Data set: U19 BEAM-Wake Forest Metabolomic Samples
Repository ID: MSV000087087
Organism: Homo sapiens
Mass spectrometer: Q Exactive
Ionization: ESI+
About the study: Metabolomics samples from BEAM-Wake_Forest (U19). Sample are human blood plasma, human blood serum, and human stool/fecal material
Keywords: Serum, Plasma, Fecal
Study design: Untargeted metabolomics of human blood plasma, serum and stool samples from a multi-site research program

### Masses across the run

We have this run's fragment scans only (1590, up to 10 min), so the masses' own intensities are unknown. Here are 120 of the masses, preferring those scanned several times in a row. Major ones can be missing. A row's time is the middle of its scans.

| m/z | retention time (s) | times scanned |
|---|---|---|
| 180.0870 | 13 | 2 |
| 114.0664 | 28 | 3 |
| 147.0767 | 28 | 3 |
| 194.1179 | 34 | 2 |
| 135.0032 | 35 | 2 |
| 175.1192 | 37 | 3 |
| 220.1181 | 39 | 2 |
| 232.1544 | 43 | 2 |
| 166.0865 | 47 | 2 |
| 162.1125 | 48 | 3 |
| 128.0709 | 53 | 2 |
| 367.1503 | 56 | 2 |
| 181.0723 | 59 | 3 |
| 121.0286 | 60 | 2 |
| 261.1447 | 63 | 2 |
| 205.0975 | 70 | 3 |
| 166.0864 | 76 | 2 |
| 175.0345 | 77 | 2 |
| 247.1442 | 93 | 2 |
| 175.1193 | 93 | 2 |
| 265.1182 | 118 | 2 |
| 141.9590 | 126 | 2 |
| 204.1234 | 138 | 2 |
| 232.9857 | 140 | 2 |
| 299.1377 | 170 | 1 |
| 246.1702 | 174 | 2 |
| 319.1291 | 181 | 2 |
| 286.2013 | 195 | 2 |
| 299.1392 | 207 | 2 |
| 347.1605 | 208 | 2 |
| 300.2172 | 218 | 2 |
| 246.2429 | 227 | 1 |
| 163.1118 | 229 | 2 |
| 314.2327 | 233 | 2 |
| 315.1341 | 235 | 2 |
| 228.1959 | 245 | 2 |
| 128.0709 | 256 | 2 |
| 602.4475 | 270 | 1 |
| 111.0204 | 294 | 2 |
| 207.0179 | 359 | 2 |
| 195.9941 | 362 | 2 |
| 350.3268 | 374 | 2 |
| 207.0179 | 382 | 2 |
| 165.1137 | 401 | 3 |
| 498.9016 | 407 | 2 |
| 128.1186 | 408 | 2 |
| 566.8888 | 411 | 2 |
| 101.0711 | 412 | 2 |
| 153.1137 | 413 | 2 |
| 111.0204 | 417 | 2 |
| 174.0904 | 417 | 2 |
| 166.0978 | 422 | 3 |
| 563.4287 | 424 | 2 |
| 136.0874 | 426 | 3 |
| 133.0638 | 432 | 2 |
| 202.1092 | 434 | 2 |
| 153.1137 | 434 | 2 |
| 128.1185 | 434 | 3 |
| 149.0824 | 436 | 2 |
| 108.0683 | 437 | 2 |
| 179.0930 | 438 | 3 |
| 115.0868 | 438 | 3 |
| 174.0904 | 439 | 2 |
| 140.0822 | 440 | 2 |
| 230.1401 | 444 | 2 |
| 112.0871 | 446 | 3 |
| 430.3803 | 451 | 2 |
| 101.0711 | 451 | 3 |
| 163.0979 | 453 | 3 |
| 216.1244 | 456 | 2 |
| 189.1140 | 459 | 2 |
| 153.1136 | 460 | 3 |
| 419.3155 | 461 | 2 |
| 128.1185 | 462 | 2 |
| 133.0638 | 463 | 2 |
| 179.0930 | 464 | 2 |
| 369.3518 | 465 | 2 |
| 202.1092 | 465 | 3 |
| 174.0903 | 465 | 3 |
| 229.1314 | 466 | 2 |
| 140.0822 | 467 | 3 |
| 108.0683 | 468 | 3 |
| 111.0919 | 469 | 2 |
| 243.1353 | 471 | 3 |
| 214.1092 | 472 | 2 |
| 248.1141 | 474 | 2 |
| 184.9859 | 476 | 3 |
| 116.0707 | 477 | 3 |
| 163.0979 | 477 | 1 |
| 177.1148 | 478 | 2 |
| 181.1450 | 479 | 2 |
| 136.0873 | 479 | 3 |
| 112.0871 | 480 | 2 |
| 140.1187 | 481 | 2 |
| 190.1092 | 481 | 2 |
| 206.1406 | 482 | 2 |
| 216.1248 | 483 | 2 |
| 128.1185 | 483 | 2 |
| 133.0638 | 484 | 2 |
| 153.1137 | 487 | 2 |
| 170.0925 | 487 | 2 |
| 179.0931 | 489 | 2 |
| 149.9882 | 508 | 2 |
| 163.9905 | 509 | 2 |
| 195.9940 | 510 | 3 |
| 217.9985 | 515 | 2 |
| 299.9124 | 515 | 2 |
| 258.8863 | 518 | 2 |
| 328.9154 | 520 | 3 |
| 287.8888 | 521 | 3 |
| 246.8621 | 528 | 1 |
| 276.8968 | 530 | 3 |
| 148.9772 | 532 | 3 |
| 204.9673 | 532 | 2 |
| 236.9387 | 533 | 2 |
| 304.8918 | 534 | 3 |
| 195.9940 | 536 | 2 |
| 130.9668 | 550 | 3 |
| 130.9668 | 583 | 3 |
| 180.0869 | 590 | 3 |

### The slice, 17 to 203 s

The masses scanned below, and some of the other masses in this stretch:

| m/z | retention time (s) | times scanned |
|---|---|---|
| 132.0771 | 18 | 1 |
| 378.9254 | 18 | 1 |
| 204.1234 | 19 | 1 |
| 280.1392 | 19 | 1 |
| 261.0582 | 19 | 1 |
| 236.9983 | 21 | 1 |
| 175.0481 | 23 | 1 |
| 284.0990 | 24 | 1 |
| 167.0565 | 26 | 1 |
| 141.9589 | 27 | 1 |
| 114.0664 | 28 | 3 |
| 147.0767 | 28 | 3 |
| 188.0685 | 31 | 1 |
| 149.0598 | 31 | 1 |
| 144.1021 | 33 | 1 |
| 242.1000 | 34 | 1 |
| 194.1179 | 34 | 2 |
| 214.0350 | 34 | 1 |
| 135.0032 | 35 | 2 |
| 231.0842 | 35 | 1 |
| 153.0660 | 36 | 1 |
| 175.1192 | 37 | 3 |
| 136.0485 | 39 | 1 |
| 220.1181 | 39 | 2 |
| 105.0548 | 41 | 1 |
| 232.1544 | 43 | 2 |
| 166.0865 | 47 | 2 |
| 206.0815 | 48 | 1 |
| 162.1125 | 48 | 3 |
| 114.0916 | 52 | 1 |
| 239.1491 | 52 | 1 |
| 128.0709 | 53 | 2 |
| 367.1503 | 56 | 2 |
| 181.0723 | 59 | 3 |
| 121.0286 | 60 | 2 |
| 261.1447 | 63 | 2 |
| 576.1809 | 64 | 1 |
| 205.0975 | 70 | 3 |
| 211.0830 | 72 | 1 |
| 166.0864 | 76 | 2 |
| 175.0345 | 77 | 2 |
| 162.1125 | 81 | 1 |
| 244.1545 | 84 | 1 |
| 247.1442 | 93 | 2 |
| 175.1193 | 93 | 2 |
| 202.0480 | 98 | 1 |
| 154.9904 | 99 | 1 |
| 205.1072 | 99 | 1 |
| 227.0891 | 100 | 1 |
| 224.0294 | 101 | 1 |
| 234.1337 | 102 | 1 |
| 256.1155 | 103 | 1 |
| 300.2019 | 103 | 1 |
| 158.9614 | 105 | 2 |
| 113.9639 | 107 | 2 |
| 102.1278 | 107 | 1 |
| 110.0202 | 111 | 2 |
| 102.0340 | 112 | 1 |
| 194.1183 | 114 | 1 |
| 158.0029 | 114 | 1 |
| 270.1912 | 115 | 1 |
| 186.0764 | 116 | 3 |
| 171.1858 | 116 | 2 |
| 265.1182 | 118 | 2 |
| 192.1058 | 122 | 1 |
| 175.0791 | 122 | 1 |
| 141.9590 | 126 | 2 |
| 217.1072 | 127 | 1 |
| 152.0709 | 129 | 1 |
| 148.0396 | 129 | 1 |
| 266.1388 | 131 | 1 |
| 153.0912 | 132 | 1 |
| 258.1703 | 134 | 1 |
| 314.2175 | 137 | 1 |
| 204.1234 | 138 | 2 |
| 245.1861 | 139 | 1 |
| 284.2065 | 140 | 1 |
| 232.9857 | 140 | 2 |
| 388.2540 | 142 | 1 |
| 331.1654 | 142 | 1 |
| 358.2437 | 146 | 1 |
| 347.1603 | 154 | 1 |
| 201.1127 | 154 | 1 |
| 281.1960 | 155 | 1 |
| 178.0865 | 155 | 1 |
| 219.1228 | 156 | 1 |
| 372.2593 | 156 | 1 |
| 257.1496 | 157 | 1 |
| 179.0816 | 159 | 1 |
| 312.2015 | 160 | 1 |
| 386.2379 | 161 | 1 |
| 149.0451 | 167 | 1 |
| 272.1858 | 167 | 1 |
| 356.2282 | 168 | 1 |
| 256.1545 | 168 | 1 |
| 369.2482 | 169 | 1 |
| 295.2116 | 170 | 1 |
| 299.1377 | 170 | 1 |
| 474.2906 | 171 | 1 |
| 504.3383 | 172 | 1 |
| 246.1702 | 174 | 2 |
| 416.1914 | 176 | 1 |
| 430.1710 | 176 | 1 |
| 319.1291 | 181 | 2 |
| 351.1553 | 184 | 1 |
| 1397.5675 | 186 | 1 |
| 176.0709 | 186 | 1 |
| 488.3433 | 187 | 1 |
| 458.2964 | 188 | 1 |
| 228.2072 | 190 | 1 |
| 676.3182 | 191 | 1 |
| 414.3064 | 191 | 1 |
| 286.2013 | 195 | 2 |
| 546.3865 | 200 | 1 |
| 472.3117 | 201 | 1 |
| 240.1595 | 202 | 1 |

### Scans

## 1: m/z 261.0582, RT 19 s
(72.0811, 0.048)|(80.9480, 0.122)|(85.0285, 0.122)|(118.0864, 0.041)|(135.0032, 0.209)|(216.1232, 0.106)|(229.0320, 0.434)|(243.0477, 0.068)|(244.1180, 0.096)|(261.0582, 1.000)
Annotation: Ion C8H14NaO8+, likely [M+Na]+ of C8H14O8; structure open. Confidence 0.93.
Peak assignments: 261.0582: C8H14NaO8+ (precursor); 243.0477: C8H12NaO7+; 229.0320: C7H10NaO7+; 85.0285: C4H5O2+

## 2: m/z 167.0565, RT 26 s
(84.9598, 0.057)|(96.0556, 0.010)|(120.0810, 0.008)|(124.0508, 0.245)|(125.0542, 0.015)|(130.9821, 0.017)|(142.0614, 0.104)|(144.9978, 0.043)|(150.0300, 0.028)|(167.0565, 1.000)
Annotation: Ion C6H7N4O2+, likely [M+H]+ of C6H6N4O2; structure open. Confidence 0.96. Class: Imidazopyrimidines.
Ranked candidates for C6H6N4O2 [M+H]+: 7-methylxanthine, Cn1cnc2nc(O)nc(O)c21 0.25; 8-Methylxanthine, Cc1nc2[nH]c(=O)[nH]c(=O)c2[nH]1 0.09; 9-Methylxanthine, Cn1cnc2c(=O)[nH]c(=O)[nH]c21 0.05; 5-amino-3-methylimidazo[4,5-d][1,3]oxazin-7-one, Cn1cnc2c(=O)oc(N)nc21 0.03; not listed 0.58
Peak assignments: 167.0565: C6H7N4O2+ (precursor); 150.0300: C6H4N3O2+; 124.0508: C5H6N3O+

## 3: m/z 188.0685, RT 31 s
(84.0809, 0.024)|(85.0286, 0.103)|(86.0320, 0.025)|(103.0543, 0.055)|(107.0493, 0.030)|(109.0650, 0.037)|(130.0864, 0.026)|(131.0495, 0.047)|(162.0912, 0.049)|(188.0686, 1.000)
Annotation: Composition C9H11NNaO2+; not identified further. This ion alone may not settle the call. Confidence 0.92.
Peak assignments: 188.0686: C9H11NNaO2+ (precursor); 131.0495: C9H7O+; 109.0650: C7H9O+; 107.0493: C7H7O+; 103.0543: C8H7+; 85.0286: C4H5O2+; 84.0809: C5H10N+

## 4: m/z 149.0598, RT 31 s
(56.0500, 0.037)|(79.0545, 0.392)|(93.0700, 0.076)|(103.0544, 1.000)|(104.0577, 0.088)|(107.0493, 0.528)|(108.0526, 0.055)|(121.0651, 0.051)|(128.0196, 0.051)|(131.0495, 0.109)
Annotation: Composition C9H9O2+; not identified further. Confidence 1.00.
Peak assignments: 131.0495: C9H7O+; 121.0651: C8H9O+; 107.0493: C7H7O+; 103.0544: C8H7+; 93.0700: C7H9+; 79.0545: C6H7+

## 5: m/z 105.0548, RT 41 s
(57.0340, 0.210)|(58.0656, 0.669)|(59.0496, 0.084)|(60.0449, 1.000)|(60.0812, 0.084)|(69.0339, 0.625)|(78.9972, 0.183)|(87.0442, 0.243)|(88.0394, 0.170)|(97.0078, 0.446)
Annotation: Ion C4H9O3+, likely [M+H]+ of C4H8O3; structure open. Some main peaks are unassigned, so the spectrum may be mixed.

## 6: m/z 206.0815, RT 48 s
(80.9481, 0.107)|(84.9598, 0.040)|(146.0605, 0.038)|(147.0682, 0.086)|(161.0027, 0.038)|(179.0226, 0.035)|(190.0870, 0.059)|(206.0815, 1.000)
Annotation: Tentative composition C11H12NO3+. A better scan would help confirm this.

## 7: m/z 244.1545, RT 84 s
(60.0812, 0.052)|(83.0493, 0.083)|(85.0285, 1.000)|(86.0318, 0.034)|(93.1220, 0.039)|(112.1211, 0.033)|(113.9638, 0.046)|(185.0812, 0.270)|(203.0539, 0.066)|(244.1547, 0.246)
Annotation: [M+H]+ of CAR 5:1, C12H21NO4 (rule-based lipid annotation). Double-bond position and branching are not determined.
Peak assignments: 244.1547: C12H22NO4+ (precursor); 185.0812: C9H13O4+; 85.0285: C4H5O2+; 83.0493: C5H7O+; 60.0812: C3H10N+

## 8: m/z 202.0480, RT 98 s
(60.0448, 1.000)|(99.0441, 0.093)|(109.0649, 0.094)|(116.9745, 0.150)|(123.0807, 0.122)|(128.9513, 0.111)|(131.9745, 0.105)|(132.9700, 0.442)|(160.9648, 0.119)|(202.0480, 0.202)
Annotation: Low-mass fragments fit 109.0649 C7H9O+, 99.0441 C5H7O2+, 60.0448 C2H6NO+.

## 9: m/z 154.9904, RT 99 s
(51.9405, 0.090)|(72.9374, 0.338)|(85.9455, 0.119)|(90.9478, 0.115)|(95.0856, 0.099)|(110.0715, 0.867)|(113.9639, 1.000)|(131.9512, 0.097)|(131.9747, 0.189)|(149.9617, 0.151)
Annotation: Reads as inorganic or metal-containing ion. Confidence 0.80.

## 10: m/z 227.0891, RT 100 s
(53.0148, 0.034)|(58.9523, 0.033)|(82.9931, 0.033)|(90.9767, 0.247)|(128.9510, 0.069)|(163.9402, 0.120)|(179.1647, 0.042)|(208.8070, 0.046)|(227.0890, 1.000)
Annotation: Reads as inorganic or metal-containing ion. A better scan would help confirm this. Confidence 0.78.

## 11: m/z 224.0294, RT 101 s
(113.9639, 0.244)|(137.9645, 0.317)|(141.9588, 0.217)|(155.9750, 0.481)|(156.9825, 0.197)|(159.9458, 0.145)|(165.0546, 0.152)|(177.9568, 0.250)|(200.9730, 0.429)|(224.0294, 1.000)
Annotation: Reads as inorganic or metal-containing ion. Confidence 0.80.

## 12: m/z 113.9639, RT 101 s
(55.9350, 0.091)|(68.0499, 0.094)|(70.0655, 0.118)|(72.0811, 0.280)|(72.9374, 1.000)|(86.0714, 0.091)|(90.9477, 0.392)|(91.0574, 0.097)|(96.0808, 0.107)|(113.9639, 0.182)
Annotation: Likely iron adduct ion: FeC2H4NO+. Confidence 0.97.

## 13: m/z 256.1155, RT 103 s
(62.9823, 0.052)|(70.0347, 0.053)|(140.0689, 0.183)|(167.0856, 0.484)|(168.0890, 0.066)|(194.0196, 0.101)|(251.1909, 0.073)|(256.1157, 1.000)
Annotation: Tentative composition C16H18NS+. A better scan would help confirm this.

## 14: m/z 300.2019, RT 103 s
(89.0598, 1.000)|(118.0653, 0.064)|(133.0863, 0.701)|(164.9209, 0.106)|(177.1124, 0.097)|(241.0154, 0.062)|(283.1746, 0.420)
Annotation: Likely Hexaethylene glycol, OCCOCCOCCOCCOCCOCCO (C12H26O7, [M+NH4]+). Confidence 0.71. Class: Organooxygen compounds.
Ranked candidates for C12H26O7 [M+NH4]+: Hexaethylene glycol, OCCOCCOCCOCCOCCOCCO 0.71; not listed 0.29
Peak assignments: 283.1746: C12H27O7+; 133.0863: C6H13O3+ (*CCOCCOCCO); 89.0598: C4H9O2+ (*CCOCCO)

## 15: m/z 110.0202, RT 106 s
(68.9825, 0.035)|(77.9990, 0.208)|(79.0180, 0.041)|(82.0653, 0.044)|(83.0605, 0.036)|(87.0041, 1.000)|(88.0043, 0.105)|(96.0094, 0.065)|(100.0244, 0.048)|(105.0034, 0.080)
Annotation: Reads as inorganic or metal-containing ion. Confidence 0.91.

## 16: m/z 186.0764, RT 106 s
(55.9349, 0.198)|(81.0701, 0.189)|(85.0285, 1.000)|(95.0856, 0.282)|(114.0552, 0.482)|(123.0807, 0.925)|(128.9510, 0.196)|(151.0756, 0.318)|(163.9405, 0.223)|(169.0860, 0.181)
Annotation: Composition C8H12NO4+; not identified further. This ion alone may not settle the call.

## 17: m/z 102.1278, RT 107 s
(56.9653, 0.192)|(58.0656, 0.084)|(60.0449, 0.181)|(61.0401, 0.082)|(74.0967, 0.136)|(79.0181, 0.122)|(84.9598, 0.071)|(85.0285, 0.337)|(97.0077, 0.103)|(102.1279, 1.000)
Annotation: Ion C6H16N+, likely [M+H]+ of C6H15N; structure open.

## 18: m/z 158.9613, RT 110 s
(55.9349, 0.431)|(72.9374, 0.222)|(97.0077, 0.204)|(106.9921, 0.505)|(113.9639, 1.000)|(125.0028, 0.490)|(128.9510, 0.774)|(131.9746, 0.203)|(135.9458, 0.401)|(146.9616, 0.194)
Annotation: Reads as salt cluster ion. Confidence 0.80.

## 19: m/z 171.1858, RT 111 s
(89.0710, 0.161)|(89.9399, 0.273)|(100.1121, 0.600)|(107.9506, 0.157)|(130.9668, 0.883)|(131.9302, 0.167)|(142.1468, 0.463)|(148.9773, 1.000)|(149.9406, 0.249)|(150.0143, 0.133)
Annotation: Composition C10H23N2+; not identified further. A better scan would help confirm this. Some main peaks are unassigned, so the spectrum may be mixed.

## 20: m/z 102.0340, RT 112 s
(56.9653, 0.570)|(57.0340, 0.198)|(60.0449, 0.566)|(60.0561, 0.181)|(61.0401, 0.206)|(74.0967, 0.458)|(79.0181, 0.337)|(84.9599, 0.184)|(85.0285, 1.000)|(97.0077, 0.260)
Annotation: Not annotated.

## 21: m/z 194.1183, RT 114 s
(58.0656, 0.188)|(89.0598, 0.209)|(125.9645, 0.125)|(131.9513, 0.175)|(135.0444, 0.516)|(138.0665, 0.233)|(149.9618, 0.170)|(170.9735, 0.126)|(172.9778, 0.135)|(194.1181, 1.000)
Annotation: Tentative composition C11H16NO2+. A better scan would help confirm this.

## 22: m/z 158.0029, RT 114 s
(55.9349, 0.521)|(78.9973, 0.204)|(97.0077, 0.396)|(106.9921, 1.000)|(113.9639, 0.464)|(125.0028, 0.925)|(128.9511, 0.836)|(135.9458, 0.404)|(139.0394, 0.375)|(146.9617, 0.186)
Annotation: Likely iron adduct ion: FeC5H10O2+. A better scan would help confirm this. Confidence 0.95.

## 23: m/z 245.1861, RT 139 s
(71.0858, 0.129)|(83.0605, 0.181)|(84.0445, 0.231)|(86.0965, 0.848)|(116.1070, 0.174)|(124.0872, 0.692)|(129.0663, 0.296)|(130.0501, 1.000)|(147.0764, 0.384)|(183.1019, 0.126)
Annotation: Ion C12H25N2O3+, likely [M+H]+ of C12H24N2O3; structure open. Confidence 0.92. Class: Carboxylic acids and derivatives.
Peak assignments: 147.0764: C5H11N2O3+; 130.0501: C5H8NO3+; 129.0663: C5H9N2O2+; 116.1070: C6H14NO+; 86.0965: C5H12N+; 84.0445: C4H6NO+; 83.0605: C4H7N2+; 71.0858: C5H11+

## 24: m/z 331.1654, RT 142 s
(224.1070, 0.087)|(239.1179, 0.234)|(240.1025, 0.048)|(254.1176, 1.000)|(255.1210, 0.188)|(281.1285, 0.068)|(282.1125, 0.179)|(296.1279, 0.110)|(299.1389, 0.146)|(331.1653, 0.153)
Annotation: Ion C18H23N2O4+, likely [M+H]+ of C18H22N2O4; structure open. Confidence 0.82.
Peak assignments: 331.1653: C18H23N2O4+ (precursor); 299.1389: C17H19N2O3+; 296.1279: C18H18NO3+; 282.1125: C17H16NO3+; 281.1285: C17H17N2O2+; 254.1176: C16H16NO2+; 240.1025: C15H14NO2+; 239.1179: C15H15N2O+; 224.1070: C15H14NO+

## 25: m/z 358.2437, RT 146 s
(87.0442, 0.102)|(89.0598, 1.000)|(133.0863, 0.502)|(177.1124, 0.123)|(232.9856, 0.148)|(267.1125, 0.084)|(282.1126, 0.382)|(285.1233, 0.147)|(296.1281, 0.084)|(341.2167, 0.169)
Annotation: Mass differences fit NH3 to 341.2167. Low-mass fragments fit 133.0863 C6H13O3+, 89.0598 C4H9O2+, 87.0442 C4H7O2+. Possible markers: 133.0863 (polyethylene glycol unit), 89.0598 (polyethylene glycol unit).

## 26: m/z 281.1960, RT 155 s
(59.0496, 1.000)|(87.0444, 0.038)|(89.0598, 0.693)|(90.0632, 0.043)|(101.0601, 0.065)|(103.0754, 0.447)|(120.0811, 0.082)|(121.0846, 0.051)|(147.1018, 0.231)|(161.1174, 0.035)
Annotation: Ion C13H29O6+, likely [M+H]+ of C13H28O6; structure open. Confidence 0.98. Class: Organooxygen compounds.
Peak assignments: 147.1018: C7H15O3+; 103.0754: C5H11O2+; 101.0601: C5H9O2+; 89.0598: C4H9O2+; 59.0496: C3H7O+

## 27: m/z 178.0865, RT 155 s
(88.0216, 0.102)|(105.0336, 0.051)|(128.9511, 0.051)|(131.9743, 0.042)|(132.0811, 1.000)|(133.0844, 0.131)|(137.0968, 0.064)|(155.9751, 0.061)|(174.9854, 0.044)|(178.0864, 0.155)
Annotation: Ion C10H12NO2+, likely [M+H]+ of C10H11NO2; structure open. Confidence 0.92.
Peak assignments: 178.0864: C10H12NO2+ (precursor); 132.0811: C9H10N+; 105.0336: C7H5O+

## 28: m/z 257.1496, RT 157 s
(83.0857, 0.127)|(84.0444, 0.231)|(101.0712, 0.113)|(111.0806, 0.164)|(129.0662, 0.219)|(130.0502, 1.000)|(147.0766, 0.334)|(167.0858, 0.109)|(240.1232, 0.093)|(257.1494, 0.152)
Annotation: Ion C12H21N2O4+, likely [M+H]+ of C12H20N2O4; structure open. Confidence 0.73. Class: Carboxylic acids and derivatives.
Ranked candidates for C12H20N2O4 [M+H]+: N(2)-[(2E)-3-methylhex-2-enoyl]-glutamine, CCCC(C)=CC(=O)NC(CCC(N)=O)C(=O)O 0.17; 5-amino-2-(hept-2-enoylamino)-5-oxopentanoic acid, CCCCC=CC(=O)NC(CCC(N)=O)C(=O)O (in silico) 0.06; not listed 0.77
Peak assignments: 257.1494: C12H21N2O4+ (precursor); 240.1232: C12H18NO4+; 147.0766: C5H11N2O3+; 130.0502: C5H8NO3+; 129.0662: C5H9N2O2+; 111.0806: C7H11O+; 101.0712: C4H9N2O+; 84.0444: C4H6NO+; 83.0857: C6H11+

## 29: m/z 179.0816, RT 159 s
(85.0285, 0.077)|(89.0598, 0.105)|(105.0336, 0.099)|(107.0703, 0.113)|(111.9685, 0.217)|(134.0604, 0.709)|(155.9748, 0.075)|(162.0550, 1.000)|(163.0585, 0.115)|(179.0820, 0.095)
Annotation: Composition C9H11N2O2+; not identified further. Confidence 0.99.
Peak assignments: 179.0820: C9H11N2O2+ (precursor); 162.0550: C9H8NO2+; 134.0604: C8H8NO+; 105.0336: C7H5O+; 85.0285: C4H5O2+

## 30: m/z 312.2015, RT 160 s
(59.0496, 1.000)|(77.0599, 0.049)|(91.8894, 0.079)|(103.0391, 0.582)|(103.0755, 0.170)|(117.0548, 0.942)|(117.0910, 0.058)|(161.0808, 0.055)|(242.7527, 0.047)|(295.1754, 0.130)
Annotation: Ion C13H30NO7+, likely [M+NH4]+ of C13H26O7; structure open. Confidence 0.99. Class: Carboxylic acids and derivatives.
Peak assignments: 295.1754: C13H27O7+; 161.0808: C7H13O4+; 117.0910: C6H13O2+; 117.0548: C5H9O3+; 103.0755: C5H11O2+; 103.0391: C4H7O3+; 77.0599: C3H9O2+; 59.0496: C3H7O+

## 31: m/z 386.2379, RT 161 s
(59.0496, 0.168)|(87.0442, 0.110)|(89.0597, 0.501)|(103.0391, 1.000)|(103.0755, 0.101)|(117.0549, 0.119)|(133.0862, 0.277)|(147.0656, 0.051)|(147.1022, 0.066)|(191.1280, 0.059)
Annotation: Ion C16H36NO9+, likely [M+NH4]+ of C16H32O9; structure open. Confidence 0.99. Class: Carboxylic acids and derivatives.
Ranked candidates for C16H32O9 [M+NH4]+: COCCOCCOCCOCCOCCOCCOCC(=O)OC 0.50; COCCOCCOCCOCCOCCOCCOCCC(=O)O 0.08; not listed 0.42
Peak assignments: 191.1280: C9H19O4+; 147.1022: C7H15O3+; 147.0656: C6H11O4+; 133.0862: C6H13O3+; 117.0549: C5H9O3+; 103.0755: C5H11O2+; 103.0391: C4H7O3+; 89.0597: C4H9O2+; 87.0442: C4H7O2+; 59.0496: C3H7O+

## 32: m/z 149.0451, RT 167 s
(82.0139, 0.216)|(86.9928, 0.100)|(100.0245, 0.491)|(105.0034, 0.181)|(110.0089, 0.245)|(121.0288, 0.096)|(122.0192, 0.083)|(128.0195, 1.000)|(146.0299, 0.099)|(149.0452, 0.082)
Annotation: Likely magnesium adduct ion: MgC7H9O2+. Confidence 0.61.

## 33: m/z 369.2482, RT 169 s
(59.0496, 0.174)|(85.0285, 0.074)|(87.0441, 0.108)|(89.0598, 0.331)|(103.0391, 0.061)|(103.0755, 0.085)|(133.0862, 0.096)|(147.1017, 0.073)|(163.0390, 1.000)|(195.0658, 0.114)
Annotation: Composition C17H37O8+; not identified further. This ion alone may not settle the call.

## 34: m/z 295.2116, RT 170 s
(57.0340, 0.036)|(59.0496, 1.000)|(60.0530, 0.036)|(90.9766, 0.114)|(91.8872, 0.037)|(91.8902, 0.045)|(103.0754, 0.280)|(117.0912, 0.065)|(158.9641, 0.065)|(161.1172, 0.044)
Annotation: Ion C14H31O6+, likely [M+H]+ of C14H30O6; structure open. Confidence 0.99. Class: Organooxygen compounds.
Peak assignments: 161.1172: C8H17O3+; 117.0912: C6H13O2+; 103.0754: C5H11O2+; 59.0496: C3H7O+

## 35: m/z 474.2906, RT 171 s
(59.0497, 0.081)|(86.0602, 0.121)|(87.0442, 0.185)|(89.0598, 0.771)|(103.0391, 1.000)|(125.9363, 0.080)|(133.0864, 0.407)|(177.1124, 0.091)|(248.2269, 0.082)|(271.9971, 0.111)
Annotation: Ion C20H44NO11+, likely [M+NH4]+ of C20H40O11; structure open. Confidence 0.94.
Ranked candidates for C20H40O11 [M+NH4]+: COCCOCCOCCOCCOCCOCCOCCOCCOCC(=O)OC 0.16; CCOC(=O)COCCOCCOCCOCCOCCOCCOCCOCCO (in silico) 0.06; COC(=O)CCOCCOCCOCCOCCOCCOCCOCCOCCO 0.03; not listed 0.75
Peak assignments: 177.1124: C8H17O4+; 133.0864: C6H13O3+; 103.0391: C4H7O3+; 89.0598: C4H9O2+; 87.0442: C4H7O2+; 59.0497: C3H7O+

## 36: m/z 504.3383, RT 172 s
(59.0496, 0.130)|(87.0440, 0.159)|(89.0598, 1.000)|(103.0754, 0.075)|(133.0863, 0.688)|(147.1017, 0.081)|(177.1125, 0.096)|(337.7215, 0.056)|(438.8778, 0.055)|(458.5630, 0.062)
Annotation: Ion C22H50NO11+, likely [M+NH4]+ of C22H46O11; structure open. Confidence 0.98. Class: Organooxygen compounds.
Ranked candidates for C22H46O11 [M+NH4]+: CC(O)COC(C)COCCOCCOCCOCCOCCOCCOCCOCCO (in silico) 0.08; COCCOCCOCCOCCOCCOCCOCCOCCOCCOCCOC 0.08; COCCOCCOCCOCCOCCOCCOCCOCCOCCOCCCO 0.03; not listed 0.81
Peak assignments: 177.1125: C8H17O4+; 147.1017: C7H15O3+; 133.0863: C6H13O3+; 103.0754: C5H11O2+; 89.0598: C4H9O2+; 87.0440: C4H7O2+; 59.0496: C3H7O+

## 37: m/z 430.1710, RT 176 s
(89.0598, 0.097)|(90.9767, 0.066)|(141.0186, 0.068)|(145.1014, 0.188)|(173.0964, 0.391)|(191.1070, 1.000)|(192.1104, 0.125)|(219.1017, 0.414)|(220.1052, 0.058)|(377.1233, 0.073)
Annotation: Ion C19H28NO10+, likely [M+NH4]+ of C19H24O10; structure open. Confidence 0.97.
Ranked candidates for C19H24O10 [M+NH4]+: CC(Cc1ccc(C(C)C(=O)OC2OC(C(=O)O)C(O)C(O)C2O)cc1)C(=O)O 0.14; CC(Cc1ccc(C(C)C(=O)O)cc1)C(=O)OC1OC(C(=O)O)C(O)C(O)C1O (in silico) 0.04; not listed 0.82
Peak assignments: 377.1233: C19H21O8+; 219.1017: C13H15O3+; 191.1070: C12H15O2+; 173.0964: C12H13O+; 145.1014: C11H13+; 141.0186: C6H5O4+; 89.0598: C4H9O2+

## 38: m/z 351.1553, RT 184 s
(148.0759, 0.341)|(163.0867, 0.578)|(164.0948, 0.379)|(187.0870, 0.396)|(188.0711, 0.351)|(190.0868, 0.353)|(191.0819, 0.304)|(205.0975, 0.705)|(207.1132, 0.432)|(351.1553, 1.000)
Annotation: Tentative composition C17H23N2O6+. This ion alone may not settle the call. Confidence 0.88.
Peak assignments: 351.1553: C17H23N2O6+ (precursor); 207.1132: C11H15N2O2+; 205.0975: C11H13N2O2+; 191.0819: C10H11N2O2+; 190.0868: C11H12NO2+; 188.0711: C11H10NO2+; 187.0870: C11H11N2O+; 164.0948: C9H12N2O+•; 163.0867: C9H11N2O+; 148.0759: C9H10NO+

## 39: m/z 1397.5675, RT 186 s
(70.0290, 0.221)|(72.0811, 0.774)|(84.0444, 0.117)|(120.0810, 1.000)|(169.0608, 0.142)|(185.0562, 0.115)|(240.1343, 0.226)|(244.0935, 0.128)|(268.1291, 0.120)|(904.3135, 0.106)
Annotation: Low-mass fragments fit 169.0608 C7H9N2O3+, 120.0810 C8H10N+, 84.0444 C4H6NO+, 72.0811 C4H10N+, 70.0290 C3H4NO+. Possible markers: 120.0810 (phenylalanine immonium).

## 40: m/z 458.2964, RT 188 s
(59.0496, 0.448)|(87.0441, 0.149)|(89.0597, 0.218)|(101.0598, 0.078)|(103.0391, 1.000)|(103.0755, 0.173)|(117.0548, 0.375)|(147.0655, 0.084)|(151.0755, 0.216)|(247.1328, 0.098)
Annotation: Ion C20H44NO10+, likely [M+NH4]+ of C20H40O10; structure open. Confidence 0.97. Class: Carboxylic acids and derivatives.
Ranked candidates for C20H40O10 [M+NH4]+: COC(=O)COCCOCCOCCOCCOCCOCCOCCOC(C)C 0.16; CC(C)(C)OC(=O)COCCOCCOCCOCCOCCOCCOCCO 0.09; COCCOCCOCCOCCOCCOCCOCCOCC(=O)OC(C)C (in silico) 0.07; not listed 0.68
Peak assignments: 247.1328: C15H19O3+; 151.0755: C9H11O2+; 147.0655: C6H11O4+; 117.0548: C5H9O3+; 103.0755: C5H11O2+; 103.0391: C4H7O3+; 101.0598: C5H9O2+; 89.0597: C4H9O2+; 87.0441: C4H7O2+; 59.0496: C3H7O+

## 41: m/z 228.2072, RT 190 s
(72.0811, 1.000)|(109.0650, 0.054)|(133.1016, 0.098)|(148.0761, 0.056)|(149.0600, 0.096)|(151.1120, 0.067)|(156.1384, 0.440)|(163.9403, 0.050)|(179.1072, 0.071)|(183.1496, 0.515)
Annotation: Composition C12H26N3O+; not identified further. Confidence 0.92.
Peak assignments: 183.1496: C10H19N2O+; 156.1384: C9H18NO+; 109.0650: C7H9O+; 72.0811: C4H10N+

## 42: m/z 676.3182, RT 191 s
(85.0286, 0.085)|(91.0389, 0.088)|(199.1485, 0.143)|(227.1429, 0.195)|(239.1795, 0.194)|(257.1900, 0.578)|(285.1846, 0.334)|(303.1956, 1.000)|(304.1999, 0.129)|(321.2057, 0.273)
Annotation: Ion C31H50NO15+, likely [M+NH4]+ of C31H46O15; structure open. Confidence 0.96.
Peak assignments: 321.2057: C19H29O4+; 303.1956: C19H27O3+; 285.1846: C19H25O2+; 257.1900: C18H25O+; 239.1795: C18H23+; 227.1429: C16H19O+; 199.1485: C15H19+; 91.0389: C3H7O3+; 85.0286: C4H5O2+

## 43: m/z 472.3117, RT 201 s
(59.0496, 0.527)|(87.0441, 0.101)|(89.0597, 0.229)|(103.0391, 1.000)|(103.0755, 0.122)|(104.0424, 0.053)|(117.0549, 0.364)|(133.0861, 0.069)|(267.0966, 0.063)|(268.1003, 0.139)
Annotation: Ion C21H46NO10+, likely [M+NH4]+ of C21H42O10; structure open. Confidence 0.96. Class: Carboxylic acids and derivatives.
Ranked candidates: CCCCOCCOCCOCCOCCOCCOCCOCCOCC(=O)OC as [M+NH4]+ 0.24; COCCOCCOCCOCCOCCOCCOCCOCC(=O)OC(C)(C)C as [M+NH4]+ 0.13; COCCOCCOCCOCCOCCOCCOCCOCCOCCOCCN as [M+H]+ 0.06; not listed 0.57
Peak assignments: 133.0861: C6H13O3+; 117.0549: C5H9O3+; 103.0755: C5H11O2+; 103.0391: C4H7O3+; 89.0597: C4H9O2+; 87.0441: C4H7O2+; 59.0496: C3H7O+

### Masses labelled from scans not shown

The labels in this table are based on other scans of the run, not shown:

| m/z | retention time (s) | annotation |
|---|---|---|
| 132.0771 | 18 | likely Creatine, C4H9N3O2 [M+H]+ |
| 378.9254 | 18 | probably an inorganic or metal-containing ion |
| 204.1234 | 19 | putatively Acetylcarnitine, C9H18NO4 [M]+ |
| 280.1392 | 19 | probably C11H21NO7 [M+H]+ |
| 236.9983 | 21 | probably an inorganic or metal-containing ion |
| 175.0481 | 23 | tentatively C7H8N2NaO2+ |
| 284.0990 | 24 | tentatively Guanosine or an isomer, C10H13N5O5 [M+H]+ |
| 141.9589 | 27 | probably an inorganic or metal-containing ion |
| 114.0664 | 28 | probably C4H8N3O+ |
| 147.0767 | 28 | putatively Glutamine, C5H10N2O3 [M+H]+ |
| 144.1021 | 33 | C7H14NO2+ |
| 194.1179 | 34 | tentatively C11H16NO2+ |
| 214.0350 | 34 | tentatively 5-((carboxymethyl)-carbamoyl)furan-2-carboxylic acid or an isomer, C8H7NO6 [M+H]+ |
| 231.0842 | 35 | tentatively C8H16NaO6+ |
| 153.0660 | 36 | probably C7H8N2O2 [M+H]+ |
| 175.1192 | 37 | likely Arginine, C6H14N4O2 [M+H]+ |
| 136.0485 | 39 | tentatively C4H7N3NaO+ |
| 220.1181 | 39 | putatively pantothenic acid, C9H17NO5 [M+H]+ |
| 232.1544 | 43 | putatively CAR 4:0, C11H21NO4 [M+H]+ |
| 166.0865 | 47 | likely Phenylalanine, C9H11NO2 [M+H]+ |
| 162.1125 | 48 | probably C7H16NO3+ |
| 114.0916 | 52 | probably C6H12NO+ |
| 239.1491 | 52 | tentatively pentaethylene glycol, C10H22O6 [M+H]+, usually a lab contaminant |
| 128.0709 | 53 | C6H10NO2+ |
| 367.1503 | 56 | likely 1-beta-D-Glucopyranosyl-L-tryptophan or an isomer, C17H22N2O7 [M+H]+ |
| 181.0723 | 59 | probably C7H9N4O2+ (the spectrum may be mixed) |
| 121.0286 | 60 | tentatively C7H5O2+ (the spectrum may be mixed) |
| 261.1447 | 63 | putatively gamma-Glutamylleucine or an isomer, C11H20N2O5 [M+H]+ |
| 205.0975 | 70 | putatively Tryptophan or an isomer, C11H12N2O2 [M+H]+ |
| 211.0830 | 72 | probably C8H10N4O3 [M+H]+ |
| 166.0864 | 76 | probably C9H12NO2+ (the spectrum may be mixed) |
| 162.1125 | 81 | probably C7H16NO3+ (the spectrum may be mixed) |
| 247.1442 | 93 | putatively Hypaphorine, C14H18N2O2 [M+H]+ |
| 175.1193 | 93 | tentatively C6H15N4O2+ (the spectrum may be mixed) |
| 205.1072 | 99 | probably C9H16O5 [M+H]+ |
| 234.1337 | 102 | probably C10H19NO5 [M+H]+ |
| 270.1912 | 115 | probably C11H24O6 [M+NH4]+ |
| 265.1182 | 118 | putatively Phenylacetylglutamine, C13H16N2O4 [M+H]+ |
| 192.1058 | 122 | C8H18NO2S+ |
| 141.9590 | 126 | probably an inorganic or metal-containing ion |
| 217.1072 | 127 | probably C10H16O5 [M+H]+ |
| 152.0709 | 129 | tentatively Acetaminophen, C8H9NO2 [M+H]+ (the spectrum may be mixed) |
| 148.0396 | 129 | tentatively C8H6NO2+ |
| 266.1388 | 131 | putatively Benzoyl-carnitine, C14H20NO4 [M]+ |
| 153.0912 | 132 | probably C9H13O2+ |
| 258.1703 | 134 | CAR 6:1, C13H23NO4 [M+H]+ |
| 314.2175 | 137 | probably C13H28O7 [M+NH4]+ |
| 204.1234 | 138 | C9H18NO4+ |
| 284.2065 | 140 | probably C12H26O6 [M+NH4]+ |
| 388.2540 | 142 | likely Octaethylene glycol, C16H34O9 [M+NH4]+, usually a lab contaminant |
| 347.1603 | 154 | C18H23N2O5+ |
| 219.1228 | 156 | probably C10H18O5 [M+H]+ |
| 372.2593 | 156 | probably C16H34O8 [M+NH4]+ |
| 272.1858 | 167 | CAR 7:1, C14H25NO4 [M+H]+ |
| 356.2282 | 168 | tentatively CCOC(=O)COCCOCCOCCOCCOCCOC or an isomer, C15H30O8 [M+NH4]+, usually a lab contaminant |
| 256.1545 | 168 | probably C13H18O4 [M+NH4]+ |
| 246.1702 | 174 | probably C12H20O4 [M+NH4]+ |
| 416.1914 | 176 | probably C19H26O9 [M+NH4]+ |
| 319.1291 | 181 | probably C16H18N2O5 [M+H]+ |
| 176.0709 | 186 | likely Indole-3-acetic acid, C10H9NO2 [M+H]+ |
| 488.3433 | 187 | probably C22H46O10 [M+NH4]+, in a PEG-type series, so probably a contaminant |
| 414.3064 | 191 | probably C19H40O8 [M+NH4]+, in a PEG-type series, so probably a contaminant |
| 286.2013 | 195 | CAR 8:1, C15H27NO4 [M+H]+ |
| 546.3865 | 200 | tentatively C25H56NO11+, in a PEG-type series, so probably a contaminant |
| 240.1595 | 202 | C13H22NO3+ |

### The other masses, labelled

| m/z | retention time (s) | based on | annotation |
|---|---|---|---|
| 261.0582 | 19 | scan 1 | probably C8H14O8 [M+Na]+ |
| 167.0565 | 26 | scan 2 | probably C6H6N4O2 [M+H]+ |
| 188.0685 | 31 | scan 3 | probably C9H11NNaO2+ |
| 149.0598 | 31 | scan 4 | C9H9O2+ |
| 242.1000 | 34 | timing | probably [M+Na]+ of the molecule that gives 220.1181 (putatively pantothenic acid) |
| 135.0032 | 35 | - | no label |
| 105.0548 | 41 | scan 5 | probably C4H8O3 [M+H]+ (the spectrum may be mixed) |
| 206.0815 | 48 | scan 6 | tentatively C11H12NO3+ |
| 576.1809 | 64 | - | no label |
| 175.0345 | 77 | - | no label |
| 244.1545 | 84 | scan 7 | CAR 5:1, C12H21NO4 [M+H]+ |
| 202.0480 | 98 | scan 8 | no label |
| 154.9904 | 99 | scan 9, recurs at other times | probably an inorganic or metal-containing ion (perhaps background, or a peak's tail) |
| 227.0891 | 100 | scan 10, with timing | probably [M+Na]+ of the molecule that gives 205.1072 (C9H16O5) |
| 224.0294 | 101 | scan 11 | probably an inorganic or metal-containing ion |
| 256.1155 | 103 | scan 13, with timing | tentatively C16H18NS+, though it may just be [M+Na]+ of the molecule that gives 234.1337 (C10H19NO5) |
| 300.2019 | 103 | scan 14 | likely Hexaethylene glycol, C12H26O7 [M+NH4]+, usually a lab contaminant |
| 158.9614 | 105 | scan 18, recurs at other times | probably a salt cluster ion (perhaps background, or a peak's tail) |
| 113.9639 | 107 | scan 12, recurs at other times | probably an iron adduct ion (perhaps background, or a peak's tail) |
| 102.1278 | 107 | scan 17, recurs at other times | probably C6H15N [M+H]+ (perhaps background, or a peak's tail) |
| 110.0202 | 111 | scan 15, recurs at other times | probably an inorganic or metal-containing ion (perhaps background, or a peak's tail) |
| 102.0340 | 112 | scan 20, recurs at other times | no label (perhaps background, or a peak's tail) |
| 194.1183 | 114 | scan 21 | tentatively C11H16NO2+ |
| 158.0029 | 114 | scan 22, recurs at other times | probably an iron adduct ion (perhaps background, or a peak's tail) |
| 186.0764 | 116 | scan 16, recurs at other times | probably C8H12NO4+ (perhaps background, or a peak's tail) |
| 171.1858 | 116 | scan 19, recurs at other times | probably C10H23N2+ (the spectrum may be mixed) (perhaps background, or a peak's tail) |
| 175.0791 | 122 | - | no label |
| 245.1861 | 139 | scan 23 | probably C12H24N2O3 [M+H]+ |
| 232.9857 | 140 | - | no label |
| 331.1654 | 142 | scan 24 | probably C18H22N2O4 [M+H]+ |
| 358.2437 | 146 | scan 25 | no label |
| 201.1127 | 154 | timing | probably [M+H-H2O]+ of the molecule that gives 219.1228 (C10H18O5) |
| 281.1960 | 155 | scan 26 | probably C13H28O6 [M+H]+ |
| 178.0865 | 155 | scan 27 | probably C10H11NO2 [M+H]+ |
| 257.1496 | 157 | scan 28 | probably C12H20N2O4 [M+H]+ |
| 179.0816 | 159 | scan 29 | C9H11N2O2+ |
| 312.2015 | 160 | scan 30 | probably C13H26O7 [M+NH4]+ |
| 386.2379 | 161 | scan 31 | probably C16H32O9 [M+NH4]+ |
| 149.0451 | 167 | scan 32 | probably a magnesium adduct ion |
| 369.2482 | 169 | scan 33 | probably C17H37O8+ |
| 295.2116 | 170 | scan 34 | probably C14H30O6 [M+H]+ |
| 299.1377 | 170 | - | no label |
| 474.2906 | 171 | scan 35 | probably C20H40O11 [M+NH4]+ |
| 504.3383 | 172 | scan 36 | probably C22H46O11 [M+NH4]+ |
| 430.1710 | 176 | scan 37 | probably C19H24O10 [M+NH4]+ |
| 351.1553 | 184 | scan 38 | tentatively C17H23N2O6+ |
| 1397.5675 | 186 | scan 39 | no label |
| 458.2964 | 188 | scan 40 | probably C20H40O10 [M+NH4]+ |
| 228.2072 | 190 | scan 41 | C12H26N3O+ |
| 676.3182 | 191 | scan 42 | probably C31H46O15 [M+NH4]+ |
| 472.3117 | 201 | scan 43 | probably C21H42O10 [M+NH4]+ |

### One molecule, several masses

- At 39 s, 2 masses probably come from one molecule, putatively pantothenic acid (C9H17NO5): 220.1181 [M+H]+ and 242.1000 [M+Na]+.
- At 99 s, 2 masses probably come from one molecule, C9H16O5: 205.1072 [M+H]+ and 227.0891 [M+Na]+.
- At 156 s, 2 masses probably come from one molecule, C10H18O5: 219.1228 [M+H]+ and 201.1127 [M+H-H2O]+.